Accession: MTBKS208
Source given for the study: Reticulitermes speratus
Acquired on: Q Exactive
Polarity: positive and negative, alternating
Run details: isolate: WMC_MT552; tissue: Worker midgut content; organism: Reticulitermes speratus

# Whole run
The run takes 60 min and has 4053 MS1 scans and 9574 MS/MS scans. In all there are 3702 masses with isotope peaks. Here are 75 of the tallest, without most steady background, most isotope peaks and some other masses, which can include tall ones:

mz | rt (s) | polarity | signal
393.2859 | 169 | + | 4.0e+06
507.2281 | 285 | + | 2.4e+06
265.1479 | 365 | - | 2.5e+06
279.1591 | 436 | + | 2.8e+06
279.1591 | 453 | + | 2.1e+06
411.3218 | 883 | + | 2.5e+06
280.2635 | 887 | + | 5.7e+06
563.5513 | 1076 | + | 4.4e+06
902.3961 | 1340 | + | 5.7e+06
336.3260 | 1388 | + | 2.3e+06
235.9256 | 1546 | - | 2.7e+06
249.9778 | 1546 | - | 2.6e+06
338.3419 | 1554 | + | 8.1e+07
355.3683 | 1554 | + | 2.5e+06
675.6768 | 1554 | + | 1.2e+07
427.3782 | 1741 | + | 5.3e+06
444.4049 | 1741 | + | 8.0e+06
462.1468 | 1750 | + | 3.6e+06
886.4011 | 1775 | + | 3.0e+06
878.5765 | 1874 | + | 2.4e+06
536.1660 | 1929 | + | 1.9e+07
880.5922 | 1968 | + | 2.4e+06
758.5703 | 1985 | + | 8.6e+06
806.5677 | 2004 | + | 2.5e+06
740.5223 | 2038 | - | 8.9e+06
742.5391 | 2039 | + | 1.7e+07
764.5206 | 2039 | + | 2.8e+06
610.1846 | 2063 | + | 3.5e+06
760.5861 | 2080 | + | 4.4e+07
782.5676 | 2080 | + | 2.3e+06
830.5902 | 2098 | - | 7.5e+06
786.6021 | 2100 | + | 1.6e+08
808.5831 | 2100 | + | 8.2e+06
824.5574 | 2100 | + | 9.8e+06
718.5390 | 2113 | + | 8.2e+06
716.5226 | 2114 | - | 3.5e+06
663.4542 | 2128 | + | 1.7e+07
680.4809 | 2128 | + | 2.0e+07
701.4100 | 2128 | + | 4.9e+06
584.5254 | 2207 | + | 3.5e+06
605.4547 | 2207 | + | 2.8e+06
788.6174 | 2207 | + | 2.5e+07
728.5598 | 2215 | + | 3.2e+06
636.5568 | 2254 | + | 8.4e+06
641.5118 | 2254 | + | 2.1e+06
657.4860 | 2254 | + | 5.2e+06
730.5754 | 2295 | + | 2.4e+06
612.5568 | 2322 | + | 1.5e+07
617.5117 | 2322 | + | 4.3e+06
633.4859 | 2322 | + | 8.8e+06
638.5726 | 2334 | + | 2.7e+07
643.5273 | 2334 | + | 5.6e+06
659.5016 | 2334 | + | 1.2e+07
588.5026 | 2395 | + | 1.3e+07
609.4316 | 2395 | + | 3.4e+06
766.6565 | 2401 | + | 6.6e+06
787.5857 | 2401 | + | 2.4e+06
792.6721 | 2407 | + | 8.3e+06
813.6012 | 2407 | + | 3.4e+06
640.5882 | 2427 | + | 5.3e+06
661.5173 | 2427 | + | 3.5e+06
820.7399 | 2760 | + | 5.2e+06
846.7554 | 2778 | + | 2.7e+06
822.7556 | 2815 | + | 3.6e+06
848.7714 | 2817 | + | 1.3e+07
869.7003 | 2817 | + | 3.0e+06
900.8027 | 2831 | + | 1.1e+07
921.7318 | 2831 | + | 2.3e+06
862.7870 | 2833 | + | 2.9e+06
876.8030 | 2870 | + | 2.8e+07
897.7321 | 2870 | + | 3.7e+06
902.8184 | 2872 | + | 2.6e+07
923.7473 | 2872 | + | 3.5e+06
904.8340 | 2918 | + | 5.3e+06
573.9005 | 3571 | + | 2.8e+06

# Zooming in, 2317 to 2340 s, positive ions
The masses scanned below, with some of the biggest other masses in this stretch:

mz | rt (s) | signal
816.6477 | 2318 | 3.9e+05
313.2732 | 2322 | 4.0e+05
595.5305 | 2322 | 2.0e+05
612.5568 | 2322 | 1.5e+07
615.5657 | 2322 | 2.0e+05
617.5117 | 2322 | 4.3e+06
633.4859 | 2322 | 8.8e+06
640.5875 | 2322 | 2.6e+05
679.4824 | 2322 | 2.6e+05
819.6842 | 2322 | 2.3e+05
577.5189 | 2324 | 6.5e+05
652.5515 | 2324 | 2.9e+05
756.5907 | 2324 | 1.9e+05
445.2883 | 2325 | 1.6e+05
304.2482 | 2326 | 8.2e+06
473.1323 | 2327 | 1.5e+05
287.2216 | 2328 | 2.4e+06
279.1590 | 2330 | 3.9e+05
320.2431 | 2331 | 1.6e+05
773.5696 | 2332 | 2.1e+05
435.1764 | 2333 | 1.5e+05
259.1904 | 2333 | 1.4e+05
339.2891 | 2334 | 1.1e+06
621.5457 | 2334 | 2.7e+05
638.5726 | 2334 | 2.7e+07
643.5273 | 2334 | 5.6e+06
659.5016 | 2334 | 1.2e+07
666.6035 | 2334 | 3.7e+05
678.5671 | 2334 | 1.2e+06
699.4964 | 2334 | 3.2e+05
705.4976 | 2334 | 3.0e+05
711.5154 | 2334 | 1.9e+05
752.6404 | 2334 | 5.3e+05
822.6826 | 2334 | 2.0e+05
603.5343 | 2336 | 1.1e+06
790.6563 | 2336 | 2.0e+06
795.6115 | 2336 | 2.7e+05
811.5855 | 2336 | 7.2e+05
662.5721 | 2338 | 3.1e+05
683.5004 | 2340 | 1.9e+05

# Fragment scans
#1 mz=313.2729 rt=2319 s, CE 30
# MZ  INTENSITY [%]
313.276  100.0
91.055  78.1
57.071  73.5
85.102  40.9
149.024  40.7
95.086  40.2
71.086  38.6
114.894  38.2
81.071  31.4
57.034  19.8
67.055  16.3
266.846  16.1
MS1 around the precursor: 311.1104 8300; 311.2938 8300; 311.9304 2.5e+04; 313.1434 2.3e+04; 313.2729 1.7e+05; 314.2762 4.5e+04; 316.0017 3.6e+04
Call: Ion formula probably C19H37O3+. Possibly formed in the source. (p = 0.67)

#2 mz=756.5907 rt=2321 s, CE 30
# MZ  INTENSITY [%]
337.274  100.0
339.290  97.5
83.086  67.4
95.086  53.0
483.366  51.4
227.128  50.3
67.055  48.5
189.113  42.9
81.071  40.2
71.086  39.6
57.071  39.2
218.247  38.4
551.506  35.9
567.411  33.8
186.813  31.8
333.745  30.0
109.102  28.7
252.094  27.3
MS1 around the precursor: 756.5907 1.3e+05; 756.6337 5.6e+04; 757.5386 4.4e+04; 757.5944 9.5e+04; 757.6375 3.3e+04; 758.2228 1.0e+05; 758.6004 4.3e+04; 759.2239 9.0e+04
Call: The ion is C43H83NO7P+. (p = 0.93) Likely class: Glycerophospholipids. This scan alone may not settle the call.

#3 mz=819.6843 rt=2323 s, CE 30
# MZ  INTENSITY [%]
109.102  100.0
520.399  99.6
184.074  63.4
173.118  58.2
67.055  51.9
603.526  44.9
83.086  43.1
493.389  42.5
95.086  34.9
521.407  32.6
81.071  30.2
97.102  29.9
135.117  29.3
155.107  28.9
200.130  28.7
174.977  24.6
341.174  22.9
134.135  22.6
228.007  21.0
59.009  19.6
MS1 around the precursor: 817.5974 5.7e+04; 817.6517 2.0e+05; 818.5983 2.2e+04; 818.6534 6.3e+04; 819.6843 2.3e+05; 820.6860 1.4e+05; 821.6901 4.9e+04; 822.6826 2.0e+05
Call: Formula: undetermined. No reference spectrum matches.

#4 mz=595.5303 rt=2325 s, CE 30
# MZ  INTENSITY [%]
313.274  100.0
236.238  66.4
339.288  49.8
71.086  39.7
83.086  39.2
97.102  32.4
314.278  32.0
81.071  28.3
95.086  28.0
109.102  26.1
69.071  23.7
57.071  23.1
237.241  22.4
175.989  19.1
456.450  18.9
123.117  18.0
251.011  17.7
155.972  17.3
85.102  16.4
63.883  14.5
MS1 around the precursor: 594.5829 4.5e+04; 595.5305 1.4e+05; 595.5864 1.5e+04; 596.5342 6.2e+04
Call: Ion formula probably C37H71O5+.

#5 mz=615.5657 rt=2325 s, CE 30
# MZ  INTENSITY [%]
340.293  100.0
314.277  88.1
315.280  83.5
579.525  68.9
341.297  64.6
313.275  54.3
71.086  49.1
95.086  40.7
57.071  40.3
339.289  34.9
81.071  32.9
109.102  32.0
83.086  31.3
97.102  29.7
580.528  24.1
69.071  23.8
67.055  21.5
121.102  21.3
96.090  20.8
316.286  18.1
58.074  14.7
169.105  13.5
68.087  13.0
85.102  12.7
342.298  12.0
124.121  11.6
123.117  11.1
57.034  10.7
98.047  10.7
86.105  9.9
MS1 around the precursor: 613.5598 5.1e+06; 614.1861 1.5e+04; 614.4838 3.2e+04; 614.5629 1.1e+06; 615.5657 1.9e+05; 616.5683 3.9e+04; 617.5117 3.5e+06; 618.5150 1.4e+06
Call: Formula: undetermined. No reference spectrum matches.

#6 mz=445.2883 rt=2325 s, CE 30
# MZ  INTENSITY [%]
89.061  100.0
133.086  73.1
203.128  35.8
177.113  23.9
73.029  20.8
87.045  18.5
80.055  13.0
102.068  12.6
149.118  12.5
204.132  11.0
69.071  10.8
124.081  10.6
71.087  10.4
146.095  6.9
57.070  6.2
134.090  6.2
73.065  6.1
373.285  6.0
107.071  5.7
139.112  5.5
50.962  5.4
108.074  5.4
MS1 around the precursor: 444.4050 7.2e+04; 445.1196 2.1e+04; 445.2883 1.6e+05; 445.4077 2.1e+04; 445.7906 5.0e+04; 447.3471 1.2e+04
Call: Formula: undetermined. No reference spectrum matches.

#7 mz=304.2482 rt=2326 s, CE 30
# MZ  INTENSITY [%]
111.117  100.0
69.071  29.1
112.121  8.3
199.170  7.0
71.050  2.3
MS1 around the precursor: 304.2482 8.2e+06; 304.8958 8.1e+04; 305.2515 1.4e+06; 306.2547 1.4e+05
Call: Likely 2,2,4-Trimethyl-1,3-pentadienol diisobutyrate, CC(C)C(=O)OCC(C)(C)C(OC(=O)C(C)C)C(C)C (C16H30O4, [M+NH4]+). (p = 0.87). Likely class: Carboxylic acids and derivatives.
Chance of each structure for C16H30O4 [M+NH4]+:
- 2,2,4-Trimethyl-1,3-pentadienol diisobutyrate, CC(C)C(=O)OCC(C)(C)C(OC(=O)C(C)C)C(C)C, p=87%
- (3-butanoyloxy-2,2,4-trimethylpentyl) butanoate, CCCC(=O)OCC(C)(C)C(OC(=O)CCC)C(C)C, p=4%
- other, p=9%

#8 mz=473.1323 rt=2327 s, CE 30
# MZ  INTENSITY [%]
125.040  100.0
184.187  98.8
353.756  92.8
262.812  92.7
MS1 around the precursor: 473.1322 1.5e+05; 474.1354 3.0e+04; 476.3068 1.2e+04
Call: The ion is C21H26KN2O8+. Another ion of the same compound would help confirm this. Some main peaks are unassigned, so the spectrum may be mixed.

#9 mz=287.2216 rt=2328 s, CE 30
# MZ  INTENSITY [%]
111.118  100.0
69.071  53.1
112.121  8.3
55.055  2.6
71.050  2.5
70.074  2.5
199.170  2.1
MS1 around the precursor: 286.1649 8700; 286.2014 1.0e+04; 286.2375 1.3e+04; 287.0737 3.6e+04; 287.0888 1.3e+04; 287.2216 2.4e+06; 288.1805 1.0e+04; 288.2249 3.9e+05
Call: C16H30O4, seen as [M+H]+. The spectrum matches 2,2,4-Trimethyl-1,3-pentadienol diisobutyrate, CC(C)C(=O)OCC(C)(C)C(OC(=O)C(C)C)C(C)C (MSI level 2). (Organic acids and derivatives > Carboxylic acids and derivatives)

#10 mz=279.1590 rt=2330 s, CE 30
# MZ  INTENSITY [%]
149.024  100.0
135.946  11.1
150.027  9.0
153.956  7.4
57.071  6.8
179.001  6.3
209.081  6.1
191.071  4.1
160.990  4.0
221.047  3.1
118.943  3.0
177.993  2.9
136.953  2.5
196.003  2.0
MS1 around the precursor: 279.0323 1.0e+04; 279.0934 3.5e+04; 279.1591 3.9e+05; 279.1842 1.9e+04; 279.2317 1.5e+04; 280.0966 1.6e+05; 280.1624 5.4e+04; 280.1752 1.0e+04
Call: C16H23O4+; most likely C16H22O4 as [M+H]+. No structure assigned. (p = 1.00) Likely class: Benzene and substituted derivatives.

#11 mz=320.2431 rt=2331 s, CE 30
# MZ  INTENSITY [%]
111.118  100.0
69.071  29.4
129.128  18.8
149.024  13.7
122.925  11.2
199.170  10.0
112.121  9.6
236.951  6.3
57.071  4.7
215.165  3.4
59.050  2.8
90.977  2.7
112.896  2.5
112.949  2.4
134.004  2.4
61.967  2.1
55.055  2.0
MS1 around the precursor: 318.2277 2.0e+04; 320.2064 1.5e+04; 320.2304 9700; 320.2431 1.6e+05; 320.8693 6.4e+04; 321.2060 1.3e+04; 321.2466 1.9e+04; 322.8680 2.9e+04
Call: C16H34NO5+; most likely C16H30O5 as [M+NH4]+. No structure assigned. (p = 0.95)

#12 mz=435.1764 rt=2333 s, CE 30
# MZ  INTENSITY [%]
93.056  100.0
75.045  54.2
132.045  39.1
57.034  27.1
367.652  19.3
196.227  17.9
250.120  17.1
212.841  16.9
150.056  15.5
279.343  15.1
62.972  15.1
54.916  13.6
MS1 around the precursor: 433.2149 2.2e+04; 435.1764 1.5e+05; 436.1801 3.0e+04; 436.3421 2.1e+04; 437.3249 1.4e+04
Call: Ion formula probably C21H27N2O8+. Another ion of the same compound would help confirm this. (p = 0.81)

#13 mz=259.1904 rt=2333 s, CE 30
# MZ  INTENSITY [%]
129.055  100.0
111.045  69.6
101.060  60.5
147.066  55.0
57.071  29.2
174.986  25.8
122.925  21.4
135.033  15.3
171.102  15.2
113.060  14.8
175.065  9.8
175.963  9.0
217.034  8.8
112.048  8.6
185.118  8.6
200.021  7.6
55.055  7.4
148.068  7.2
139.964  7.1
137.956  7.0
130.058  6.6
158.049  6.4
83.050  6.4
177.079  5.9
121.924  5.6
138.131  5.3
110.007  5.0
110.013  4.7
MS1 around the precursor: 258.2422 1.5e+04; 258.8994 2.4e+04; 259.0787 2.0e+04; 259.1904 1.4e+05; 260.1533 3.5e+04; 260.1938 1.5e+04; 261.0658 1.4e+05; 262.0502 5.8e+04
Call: Tentatively dibutyladipate, CCCCOC(=O)CCCCC(=O)OCCCC (C14H26O4, [M+H]+). (p = 0.54). Likely class: Fatty Acyls.
Chance of each structure for C14H26O4 [M+H]+:
- dibutyladipate, CCCCOC(=O)CCCCC(=O)OCCCC, p=54%
- Diisobutyl adipate, CC(C)COC(=O)CCCCC(=O)OCC(C)C, p=19%
- other, p=27%

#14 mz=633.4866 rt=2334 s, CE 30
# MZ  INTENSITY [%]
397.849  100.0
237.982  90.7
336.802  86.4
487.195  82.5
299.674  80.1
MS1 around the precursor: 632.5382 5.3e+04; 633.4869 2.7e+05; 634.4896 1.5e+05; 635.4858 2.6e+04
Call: Comes out with scan 4, and the two masses fit one molecule, C37H70O5, as [M+H]+ there and [M+K]+ here. The ion is then C37H70KO5+.

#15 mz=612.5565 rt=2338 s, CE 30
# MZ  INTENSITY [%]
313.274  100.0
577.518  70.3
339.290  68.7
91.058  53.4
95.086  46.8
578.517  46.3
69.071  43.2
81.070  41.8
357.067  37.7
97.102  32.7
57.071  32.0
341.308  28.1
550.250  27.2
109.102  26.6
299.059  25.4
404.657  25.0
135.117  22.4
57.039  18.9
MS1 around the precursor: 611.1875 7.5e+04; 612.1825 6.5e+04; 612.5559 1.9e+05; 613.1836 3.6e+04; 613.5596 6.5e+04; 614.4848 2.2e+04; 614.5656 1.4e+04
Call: This mass peaks at the same time as that of scan 4, and together they fit one molecule, C37H70O5, as [M+H]+ there and [M+NH4]+ here. The ion is then C37H74NO5+.

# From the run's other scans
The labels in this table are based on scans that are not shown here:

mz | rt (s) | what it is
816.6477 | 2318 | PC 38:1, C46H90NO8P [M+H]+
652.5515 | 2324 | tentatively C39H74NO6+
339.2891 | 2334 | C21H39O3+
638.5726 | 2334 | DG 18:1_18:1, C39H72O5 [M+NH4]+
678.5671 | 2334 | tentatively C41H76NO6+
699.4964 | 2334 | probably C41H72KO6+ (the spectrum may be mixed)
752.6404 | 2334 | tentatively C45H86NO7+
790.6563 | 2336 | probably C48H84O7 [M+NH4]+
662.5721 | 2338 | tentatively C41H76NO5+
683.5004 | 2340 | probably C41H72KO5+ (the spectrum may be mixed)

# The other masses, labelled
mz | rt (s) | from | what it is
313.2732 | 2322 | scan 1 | tentatively C19H37O3+
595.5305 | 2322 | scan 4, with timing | probably [M+H]+ of the molecule that gives 612.5568 (C37H70O5)
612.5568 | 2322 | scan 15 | C37H74NO5+, which with 595.5305, 617.5117, 633.4859 and 577.5189 fits [M+NH4]+ of C37H70O5
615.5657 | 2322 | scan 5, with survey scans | probably an isotope peak of 612.5568
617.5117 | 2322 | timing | probably [M+Na]+ of the molecule that gives 612.5568 (C37H70O5)
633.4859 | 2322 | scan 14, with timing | probably [M+K]+ of the molecule that gives 612.5568 (C37H70O5)
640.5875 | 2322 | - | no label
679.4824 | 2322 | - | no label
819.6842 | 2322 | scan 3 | no label
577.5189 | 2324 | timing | probably [M+H-H2O]+ of the molecule that gives 612.5568 (C37H70O5)
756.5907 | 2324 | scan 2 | probably C43H83NO7P+
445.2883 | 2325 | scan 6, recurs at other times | no label (perhaps background, or a peak's tail)
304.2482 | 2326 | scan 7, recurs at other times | likely 2,2,4-Trimethyl-1,3-pentadienol diisobutyrate, C16H30O4 [M+NH4]+, usually a lab contaminant (perhaps background, or a peak's tail)
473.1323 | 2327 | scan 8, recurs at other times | probably C21H26KN2O8+ (the spectrum may be mixed) (perhaps background, or a peak's tail)
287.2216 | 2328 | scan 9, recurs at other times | putatively 2,2,4-Trimethyl-1,3-pentadienol diisobutyrate, C16H30O4 [M+H]+, usually a lab contaminant (perhaps background, or a peak's tail)
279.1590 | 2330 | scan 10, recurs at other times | probably C16H22O4 [M+H]+ (perhaps background, or a peak's tail)
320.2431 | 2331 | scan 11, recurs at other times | probably C16H30O5 [M+NH4]+ (perhaps background, or a peak's tail)
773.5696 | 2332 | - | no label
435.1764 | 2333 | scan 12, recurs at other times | tentatively C21H27N2O8+ (perhaps background, or a peak's tail)
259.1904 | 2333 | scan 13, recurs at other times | tentatively dibutyladipate, C14H26O4 [M+H]+, usually a lab contaminant (perhaps background, or a peak's tail)
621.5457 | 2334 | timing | probably [M+H]+ of the molecule that gives 638.5726 (DG 18:1_18:1)
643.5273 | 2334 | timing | probably [M+Na]+ of the molecule that gives 638.5726 (DG 18:1_18:1)
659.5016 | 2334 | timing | probably [M+K]+ of the molecule that gives 638.5726 (DG 18:1_18:1)
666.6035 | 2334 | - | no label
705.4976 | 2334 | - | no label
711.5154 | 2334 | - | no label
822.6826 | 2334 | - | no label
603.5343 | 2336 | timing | probably [M+H-H2O]+ of the molecule that gives 638.5726 (DG 18:1_18:1)
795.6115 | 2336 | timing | probably [M+Na]+ of the molecule that gives 790.6563 (C48H84O7)
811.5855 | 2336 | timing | probably [M+K]+ of the molecule that gives 790.6563 (C48H84O7)

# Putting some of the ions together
- At 2322 s, 5 masses probably come from one molecule, C37H70O5: 612.5568 [M+NH4]+, 595.5305 [M+H]+, 617.5117 [M+Na]+, 633.4859 [M+K]+ and 577.5189 [M+H-H2O]+.
- At 2334 s, 5 masses probably come from one molecule, DG 18:1_18:1 (C39H72O5): 638.5726 [M+NH4]+, 621.5457 [M+H]+, 643.5273 [M+Na]+, 659.5016 [M+K]+ and 603.5343 [M+H-H2O]+.
- At 2336 s, 3 masses probably come from one molecule, C48H84O7: 790.6563 [M+NH4]+, 795.6115 [M+Na]+ and 811.5855 [M+K]+.